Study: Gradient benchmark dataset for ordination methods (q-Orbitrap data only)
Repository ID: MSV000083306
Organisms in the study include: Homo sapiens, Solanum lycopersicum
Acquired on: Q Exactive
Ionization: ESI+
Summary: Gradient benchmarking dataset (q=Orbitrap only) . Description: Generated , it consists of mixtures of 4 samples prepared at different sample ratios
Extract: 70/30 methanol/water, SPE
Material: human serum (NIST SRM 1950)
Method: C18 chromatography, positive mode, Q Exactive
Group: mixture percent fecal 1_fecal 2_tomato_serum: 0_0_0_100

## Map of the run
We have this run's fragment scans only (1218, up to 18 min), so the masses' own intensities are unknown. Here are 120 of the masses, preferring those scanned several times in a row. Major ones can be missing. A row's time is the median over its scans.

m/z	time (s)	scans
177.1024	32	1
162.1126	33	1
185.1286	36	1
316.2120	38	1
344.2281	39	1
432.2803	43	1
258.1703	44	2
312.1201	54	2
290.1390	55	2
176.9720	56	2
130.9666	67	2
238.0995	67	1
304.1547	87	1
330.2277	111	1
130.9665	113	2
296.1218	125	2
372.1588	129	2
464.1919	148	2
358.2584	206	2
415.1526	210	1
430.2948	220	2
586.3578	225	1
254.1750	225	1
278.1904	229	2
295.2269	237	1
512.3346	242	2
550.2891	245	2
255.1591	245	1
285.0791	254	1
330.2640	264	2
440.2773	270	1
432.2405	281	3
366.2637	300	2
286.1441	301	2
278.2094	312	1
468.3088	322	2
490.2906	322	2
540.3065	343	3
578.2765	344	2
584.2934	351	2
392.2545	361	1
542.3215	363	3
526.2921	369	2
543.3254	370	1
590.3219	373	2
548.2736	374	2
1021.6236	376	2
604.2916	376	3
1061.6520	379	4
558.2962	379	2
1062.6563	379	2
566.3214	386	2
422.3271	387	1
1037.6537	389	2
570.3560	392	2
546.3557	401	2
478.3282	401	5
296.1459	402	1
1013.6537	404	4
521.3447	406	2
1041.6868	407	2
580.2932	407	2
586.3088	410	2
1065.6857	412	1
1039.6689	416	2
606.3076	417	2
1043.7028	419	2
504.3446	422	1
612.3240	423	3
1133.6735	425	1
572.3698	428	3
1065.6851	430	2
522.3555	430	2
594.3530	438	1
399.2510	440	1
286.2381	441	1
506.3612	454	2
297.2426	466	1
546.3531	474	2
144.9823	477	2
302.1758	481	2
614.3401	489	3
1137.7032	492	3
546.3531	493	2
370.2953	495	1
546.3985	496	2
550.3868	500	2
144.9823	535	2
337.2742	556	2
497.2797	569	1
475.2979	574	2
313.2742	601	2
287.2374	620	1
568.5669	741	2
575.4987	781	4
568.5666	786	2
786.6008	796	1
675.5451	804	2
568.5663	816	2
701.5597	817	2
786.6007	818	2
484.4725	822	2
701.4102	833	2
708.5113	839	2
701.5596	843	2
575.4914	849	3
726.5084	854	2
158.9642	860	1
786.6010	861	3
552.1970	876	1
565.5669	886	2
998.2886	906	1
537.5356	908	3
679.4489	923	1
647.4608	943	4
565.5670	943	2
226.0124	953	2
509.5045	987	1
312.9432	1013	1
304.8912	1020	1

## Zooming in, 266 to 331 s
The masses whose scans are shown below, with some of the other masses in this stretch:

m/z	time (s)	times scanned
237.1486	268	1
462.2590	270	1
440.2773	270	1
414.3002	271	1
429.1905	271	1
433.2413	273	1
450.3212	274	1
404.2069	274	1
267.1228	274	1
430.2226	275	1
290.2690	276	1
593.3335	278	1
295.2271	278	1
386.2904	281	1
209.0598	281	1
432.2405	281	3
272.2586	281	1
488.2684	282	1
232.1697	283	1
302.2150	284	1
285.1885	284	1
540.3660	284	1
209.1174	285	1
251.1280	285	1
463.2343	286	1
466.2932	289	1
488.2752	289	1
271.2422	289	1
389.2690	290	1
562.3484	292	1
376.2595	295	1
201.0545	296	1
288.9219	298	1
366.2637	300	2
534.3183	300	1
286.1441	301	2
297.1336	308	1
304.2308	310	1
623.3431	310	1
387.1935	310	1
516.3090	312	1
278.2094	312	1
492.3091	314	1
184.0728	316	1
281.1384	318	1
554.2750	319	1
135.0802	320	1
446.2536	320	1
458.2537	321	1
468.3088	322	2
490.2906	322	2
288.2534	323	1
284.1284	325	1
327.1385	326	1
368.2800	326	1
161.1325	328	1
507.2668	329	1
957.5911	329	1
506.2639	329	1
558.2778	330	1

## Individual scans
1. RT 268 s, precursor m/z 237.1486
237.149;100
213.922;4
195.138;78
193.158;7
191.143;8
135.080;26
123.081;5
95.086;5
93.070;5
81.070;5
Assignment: The ion is C14H21O3+. (p = 1.00)

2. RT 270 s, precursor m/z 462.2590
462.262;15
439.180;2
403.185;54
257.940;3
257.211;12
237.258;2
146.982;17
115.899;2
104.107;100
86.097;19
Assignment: Lipid LPC 12:0 (C20H42NO7P, [M+Na]+); chains and positions are not fixed. (p = 0.93)

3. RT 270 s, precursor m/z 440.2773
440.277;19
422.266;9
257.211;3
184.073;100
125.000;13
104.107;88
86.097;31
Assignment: Appears at about the same time as scan 2, and together they fit one molecule, C20H42NO7P, as [M+Na]+ there and [M+H]+ here. [M+H]+ of LPC 12:0, C20H42NO7P (rule-based lipid annotation).

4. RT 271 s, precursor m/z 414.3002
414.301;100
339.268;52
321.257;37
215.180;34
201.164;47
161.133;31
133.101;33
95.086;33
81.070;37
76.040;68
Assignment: The ion is C26H40NO3+. (p = 1.00) Class: Steroids and steroid derivatives.

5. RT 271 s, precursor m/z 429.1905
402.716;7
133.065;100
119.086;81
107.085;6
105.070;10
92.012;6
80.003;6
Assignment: Best ion formula, uncertain: C24H29O7+. (p = 0.88)

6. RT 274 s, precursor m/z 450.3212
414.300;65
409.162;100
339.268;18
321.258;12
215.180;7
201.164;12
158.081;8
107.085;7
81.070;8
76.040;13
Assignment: Neutral losses: 2 H2O to 414.300. The ion is C26H44NO5+. (p = 1.00) Class: Steroids and steroid derivatives.

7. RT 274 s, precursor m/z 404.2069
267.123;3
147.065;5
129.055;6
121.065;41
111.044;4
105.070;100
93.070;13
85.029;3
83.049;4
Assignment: Ion C22H30NO6+, likely [M+NH4]+ of C22H26O6; structure open. (p = 0.97).
Chance of each structure for C22H26O6 [M+NH4]+: 0.29 Cc1ccc(C2OC3COC(c4ccc(C)cc4)OC3C(C(O)CO)O2)cc1; 0.09 Cc1ccc(C2OCC(C(O)C(O)C3COC(c4ccc(C)cc4)O3)O2)cc1; 0.04 Cc1ccccc1C1OC2COC(c3ccccc3C)OC2C(C(O)CO)O1; 0.03 Cc1ccc(C2OCC(C3OC(c4ccc(C)cc4)OC3C(O)CO)O2)cc1; 0.55 none of these

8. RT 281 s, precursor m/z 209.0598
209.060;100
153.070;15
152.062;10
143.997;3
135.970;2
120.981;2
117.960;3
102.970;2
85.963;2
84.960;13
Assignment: Likely calcium adduct ion: CaC8H13N2O2+. (p = 0.51)

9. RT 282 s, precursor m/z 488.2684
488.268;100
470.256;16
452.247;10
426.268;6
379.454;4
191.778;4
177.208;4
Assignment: Neutral losses: 2 H2O to 452.247. Formula candidates: C24H42NO7S+, score 0.23. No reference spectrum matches.

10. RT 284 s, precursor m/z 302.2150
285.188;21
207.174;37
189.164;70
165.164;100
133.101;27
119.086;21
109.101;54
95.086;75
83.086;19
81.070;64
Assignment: Best ion formula, uncertain: C16H32NO2S+. (p = 0.81)

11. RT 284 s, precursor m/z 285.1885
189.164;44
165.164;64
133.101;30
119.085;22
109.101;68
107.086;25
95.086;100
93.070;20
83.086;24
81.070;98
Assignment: Best ion formula, uncertain: C16H29O2S+. Another ion of the same compound would help confirm this. (p = 0.79)

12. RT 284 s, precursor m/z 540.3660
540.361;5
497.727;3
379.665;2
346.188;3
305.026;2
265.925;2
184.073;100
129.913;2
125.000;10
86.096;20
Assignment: Tentatively the lipid LPC 18:0;O (C26H54NO8P, [M+H]+). (p = 0.83)

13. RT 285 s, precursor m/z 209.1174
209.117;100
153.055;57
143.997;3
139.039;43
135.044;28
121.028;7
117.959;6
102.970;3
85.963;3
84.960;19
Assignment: The ion is C12H17O3+. (p = 1.00)

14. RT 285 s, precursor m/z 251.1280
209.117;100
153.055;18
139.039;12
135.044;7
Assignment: Ion C14H19O4+, likely [M+H]+ of C14H18O4; structure open. (p = 0.78)

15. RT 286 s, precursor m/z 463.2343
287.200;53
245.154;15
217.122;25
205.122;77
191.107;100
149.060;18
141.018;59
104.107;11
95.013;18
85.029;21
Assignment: The ion is C25H35O8+. (p = 0.98)

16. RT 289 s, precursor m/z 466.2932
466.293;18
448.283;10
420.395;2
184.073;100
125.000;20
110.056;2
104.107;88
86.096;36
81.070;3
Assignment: Fragments are those of a lysophosphatidylcholine. Mass fits LPC 14:1, C22H44NO7P, as [M+H]+.

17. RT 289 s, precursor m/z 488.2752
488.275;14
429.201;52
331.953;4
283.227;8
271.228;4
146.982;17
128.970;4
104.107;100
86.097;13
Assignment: Appears at about the same time as scan 16, and the two masses fit one molecule, C22H44NO7P, as [M+H]+ there and [M+Na]+ here. The ion is then C22H44NNaO7P+.

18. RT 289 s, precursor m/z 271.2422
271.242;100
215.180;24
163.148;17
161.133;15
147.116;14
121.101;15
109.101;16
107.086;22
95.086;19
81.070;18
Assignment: The ion is C20H31+. (p = 1.00)

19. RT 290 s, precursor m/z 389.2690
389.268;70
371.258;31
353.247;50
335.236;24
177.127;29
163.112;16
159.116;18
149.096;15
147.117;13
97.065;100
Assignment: Neutral losses: H2O to 371.258, 2 H2O to 353.247. Likely 7alpha-hydroxy-3-oxochol-4-en-24-oate, CC(CCC(=O)O)C1CCC2C3C(O)CC4=CC(=O)CCC4(C)C3CCC12C or a close isomer (C24H36O4, [M+H]+). (p = 0.82).
Chance of each structure for C24H36O4 [M+H]+: 0.22 7alpha-hydroxy-3-oxochol-4-en-24-oate, CC(CCC(=O)O)C1CCC2C3C(O)CC4=CC(=O)CCC4(C)C3CCC12C; 0.05 6beta-Hydroxy-3-oxochol-4-en-24-oic Acid, CC(CCC(=O)O)C1CCC2C3CC(O)C4=CC(=O)CCC4(C)C3CCC12C; 0.04 CC(CCC(=O)O)C1CCC2C3CCC4=CC(=O)CCC4(C)C3(O)CCC12C; 0.69 none of these

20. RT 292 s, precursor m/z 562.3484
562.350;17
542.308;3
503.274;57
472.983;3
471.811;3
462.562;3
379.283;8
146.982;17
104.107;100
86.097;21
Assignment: Neutral losses: C3H9N to 503.274. Tentatively the lipid LPC 18:0;O (C26H54NO8P, [M+Na]+). (p = 0.88)

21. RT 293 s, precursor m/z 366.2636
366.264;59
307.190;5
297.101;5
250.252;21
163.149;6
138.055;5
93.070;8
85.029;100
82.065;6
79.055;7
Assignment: Best ion formula, uncertain: C21H36NO4+. (p = 0.85)

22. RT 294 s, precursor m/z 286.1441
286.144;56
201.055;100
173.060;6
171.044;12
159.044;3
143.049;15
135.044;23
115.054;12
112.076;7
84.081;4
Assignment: C17H19NO3, seen as [M+H]+. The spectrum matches Piperine, O=C(C=CC=Cc1ccc2c(c1)OCO2)N1CCCCC1 (MSI level 2).

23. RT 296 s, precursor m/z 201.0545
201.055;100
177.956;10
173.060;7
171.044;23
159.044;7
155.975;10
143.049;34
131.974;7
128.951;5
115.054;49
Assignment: Neutral losses: CO to 173.060, CH2O to 171.044, C2H2O to 159.044, C3H2O3 to 115.054. The ion is C12H9O3+. (p = 1.00) Class: Benzodioxoles.

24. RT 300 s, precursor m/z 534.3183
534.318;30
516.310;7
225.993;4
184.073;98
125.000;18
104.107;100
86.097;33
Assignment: Likely the lipid PC 18:2 (C26H48NO8P, [M+H]+). (p = 0.88)

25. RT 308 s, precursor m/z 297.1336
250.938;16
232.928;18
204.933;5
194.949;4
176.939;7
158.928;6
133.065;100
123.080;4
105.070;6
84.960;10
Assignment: Ion C15H21O6+, likely [M+H]+ of C15H20O6; structure open. (p = 0.86)

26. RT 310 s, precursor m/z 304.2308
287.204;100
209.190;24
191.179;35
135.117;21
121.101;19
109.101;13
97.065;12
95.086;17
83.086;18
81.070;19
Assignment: The ion is C16H34NO2S+. (p = 0.92)

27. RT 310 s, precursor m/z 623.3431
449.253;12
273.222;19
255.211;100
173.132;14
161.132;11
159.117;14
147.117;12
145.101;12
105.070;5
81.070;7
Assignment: Ion C33H51O11+, likely [M+H]+ of C33H50O11; structure open. (p = 0.93).
Chance of each structure for C33H50O11 [M+H]+: 0.14 CC1C2C(CC3C4CCC5CC(OC6OC(C(=O)O)C(O)C(O)C6O)CCC5(C)C4CCC32C)OC12CCC(C(=O)O)CO2 (in silico); 0.86 none of these

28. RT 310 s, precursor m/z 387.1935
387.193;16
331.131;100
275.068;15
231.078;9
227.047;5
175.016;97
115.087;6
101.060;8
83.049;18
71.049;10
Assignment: The ion is C21H32KO4+. Another ion of the same compound would help confirm this. (p = 0.95)

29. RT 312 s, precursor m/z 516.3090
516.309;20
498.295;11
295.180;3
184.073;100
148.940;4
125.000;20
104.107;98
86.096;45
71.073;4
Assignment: LPC 18:4, C26H46NO7P, [M+H]+; lysophosphatidylcholine by its class-specific fragments.

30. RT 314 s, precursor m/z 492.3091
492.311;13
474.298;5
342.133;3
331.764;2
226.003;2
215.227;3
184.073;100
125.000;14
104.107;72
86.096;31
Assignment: lysophosphatidylcholine; LPC 16:2; C24H46NO7P; [M+H]+.

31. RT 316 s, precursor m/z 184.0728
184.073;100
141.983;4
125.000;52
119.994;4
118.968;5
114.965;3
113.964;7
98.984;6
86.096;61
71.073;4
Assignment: The ion is C5H15NO4P+. (p = 0.91)

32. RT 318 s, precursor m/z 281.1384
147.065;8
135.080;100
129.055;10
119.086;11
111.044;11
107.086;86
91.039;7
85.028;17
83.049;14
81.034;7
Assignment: The ion is C15H21O5+. (p = 0.99).
Chance of each structure for C15H22O6 [M+H-H2O]+: 0.09 Cc1ccc(C2OC(CO)C(O)C(C(O)CO)O2)cc1C; 0.05 Cc1ccc(C2OCC(O)C(C(O)C(O)CO)O2)c(C)c1; 0.86 none of these

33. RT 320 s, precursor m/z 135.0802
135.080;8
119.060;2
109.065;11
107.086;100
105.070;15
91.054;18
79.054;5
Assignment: The ion is C9H11O+. (p = 1.00) Class: Benzene and substituted derivatives. Possibly formed in the source.

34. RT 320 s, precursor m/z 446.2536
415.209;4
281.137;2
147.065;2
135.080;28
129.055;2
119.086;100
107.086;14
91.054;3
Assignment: Ion C25H36NO6+, likely [M+NH4]+ of C25H32O6; structure open. (p = 0.90).
Chance of each structure for C25H32O6 [M+NH4]+: 0.13 Cc1ccc(C2OC(C(O)CO)C3OC(c4ccc(C)c(C)c4)OC(C)C3O2)cc1C; 0.09 Cc1ccc(C2OC3COC(c4ccc(C(C)C)cc4)OC3C(C(O)CO)O2)cc1C; 0.05 Cc1ccc(C2OCC3OC(c4ccc(C(C)C)cc4)OC(C(O)CO)C3O2)cc1C; 0.73 none of these

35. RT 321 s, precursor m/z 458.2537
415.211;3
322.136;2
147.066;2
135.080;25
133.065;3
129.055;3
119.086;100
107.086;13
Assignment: Low-mass fragments fit 135.080 C9H11O+, 119.086 C9H11+, 107.086 C8H11+. Formula candidates: C26H36NO6+, score 0.88. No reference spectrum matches.

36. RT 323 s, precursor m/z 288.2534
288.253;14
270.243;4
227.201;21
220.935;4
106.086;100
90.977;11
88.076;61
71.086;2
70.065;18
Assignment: Lauryl diethanolamide, C16H33NO3, [M+H]+, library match (level 2). SMILES CCCCCCCCCCCC(=O)N(CCO)CCO The spectrum does not place double bonds or branches. Class: Lipids and lipid-like molecules > Fatty Acyls.

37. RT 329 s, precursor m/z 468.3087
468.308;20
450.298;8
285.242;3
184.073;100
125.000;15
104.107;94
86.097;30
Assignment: LPC 14:0, C22H46NO7P, [M+H]+; lysophosphatidylcholine by its class-specific fragments.

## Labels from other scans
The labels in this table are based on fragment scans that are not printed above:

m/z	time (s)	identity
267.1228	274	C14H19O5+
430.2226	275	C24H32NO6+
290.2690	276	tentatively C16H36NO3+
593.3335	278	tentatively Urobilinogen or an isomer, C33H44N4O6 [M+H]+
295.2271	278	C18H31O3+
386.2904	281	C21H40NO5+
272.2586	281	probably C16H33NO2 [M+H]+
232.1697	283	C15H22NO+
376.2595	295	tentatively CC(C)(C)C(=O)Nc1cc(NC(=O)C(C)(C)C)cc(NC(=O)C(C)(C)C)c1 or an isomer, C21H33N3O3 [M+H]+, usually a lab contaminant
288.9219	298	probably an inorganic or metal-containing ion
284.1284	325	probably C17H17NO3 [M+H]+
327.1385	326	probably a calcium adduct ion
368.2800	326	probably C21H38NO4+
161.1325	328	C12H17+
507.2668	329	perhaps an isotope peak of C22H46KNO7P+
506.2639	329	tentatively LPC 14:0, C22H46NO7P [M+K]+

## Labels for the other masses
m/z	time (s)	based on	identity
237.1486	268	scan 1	C14H21O3+
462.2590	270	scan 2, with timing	probably [M+Na]+ of the molecule that gives 440.2773 (LPC 12:0)
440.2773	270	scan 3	LPC 12:0, C20H42NO7P [M+H]+
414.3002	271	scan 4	C26H40NO3+
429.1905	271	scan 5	tentatively C24H29O7+
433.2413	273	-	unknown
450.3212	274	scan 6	C26H44NO5+
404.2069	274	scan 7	probably C22H26O6 [M+NH4]+
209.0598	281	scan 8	probably a calcium adduct ion
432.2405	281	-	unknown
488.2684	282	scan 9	unknown
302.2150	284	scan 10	tentatively C16H32NO2S+
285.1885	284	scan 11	tentatively C16H29O2S+
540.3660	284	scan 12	tentatively LPC 18:0;O, C26H54NO8P [M+H]+
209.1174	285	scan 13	C12H17O3+
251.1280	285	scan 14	probably C14H18O4 [M+H]+
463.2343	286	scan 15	C25H35O8+
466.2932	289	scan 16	LPC 14:1, C22H44NO7P [M+H]+
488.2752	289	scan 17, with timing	probably [M+Na]+ of the molecule that gives 466.2932 (LPC 14:1)
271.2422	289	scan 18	C20H31+
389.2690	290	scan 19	likely 7alpha-hydroxy-3-oxochol-4-en-24-oate or an isomer, C24H36O4 [M+H]+
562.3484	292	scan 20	tentatively LPC 18:0;O, C26H54NO8P [M+Na]+
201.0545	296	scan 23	C12H9O3+
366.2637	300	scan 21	tentatively C21H36NO4+
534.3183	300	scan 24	likely PC 18:2, C26H48NO8P [M+H]+
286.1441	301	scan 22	putatively Piperine, C17H19NO3 [M+H]+
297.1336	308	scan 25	probably C15H20O6 [M+H]+
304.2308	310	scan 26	C16H34NO2S+
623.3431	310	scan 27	probably C33H50O11 [M+H]+
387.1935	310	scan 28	probably C21H32KO4+
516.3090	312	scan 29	LPC 18:4, C26H46NO7P [M+H]+
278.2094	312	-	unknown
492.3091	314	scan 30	LPC 16:2, C24H46NO7P [M+H]+
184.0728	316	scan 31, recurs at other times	C5H15NO4P+ (perhaps background, or a peak's tail)
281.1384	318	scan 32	C15H21O5+
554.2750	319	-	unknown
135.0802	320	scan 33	C9H11O+
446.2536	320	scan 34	probably C25H32O6 [M+NH4]+
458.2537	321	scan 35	unknown
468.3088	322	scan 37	LPC 14:0, C22H46NO7P [M+H]+
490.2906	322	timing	probably [M+Na]+ of the molecule that gives 468.3088 (LPC 14:0)
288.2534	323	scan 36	putatively Lauryl diethanolamide or an isomer, C16H33NO3 [M+H]+, usually a lab contaminant
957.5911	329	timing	probably [2M+Na]+ of the molecule that gives 506.2639 (tentatively LPC 14:0)
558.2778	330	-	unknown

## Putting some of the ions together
- At 270 s, 2 masses probably come from one molecule, LPC 12:0 (C20H42NO7P): 440.2773 [M+H]+ and 462.2590 [M+Na]+.
- At 289 s, 2 masses probably come from one molecule, LPC 14:1 (C22H44NO7P): 466.2932 [M+H]+ and 488.2752 [M+Na]+.
- At 322 s, 2 masses probably come from one molecule, LPC 14:0 (C22H46NO7P): 468.3088 [M+H]+ and 490.2906 [M+Na]+.
- At 329 s, 2 masses probably come from one molecule, tentatively LPC 14:0 (C22H46NO7P): 506.2639 [M+K]+ and 957.5911 [2M+Na]+.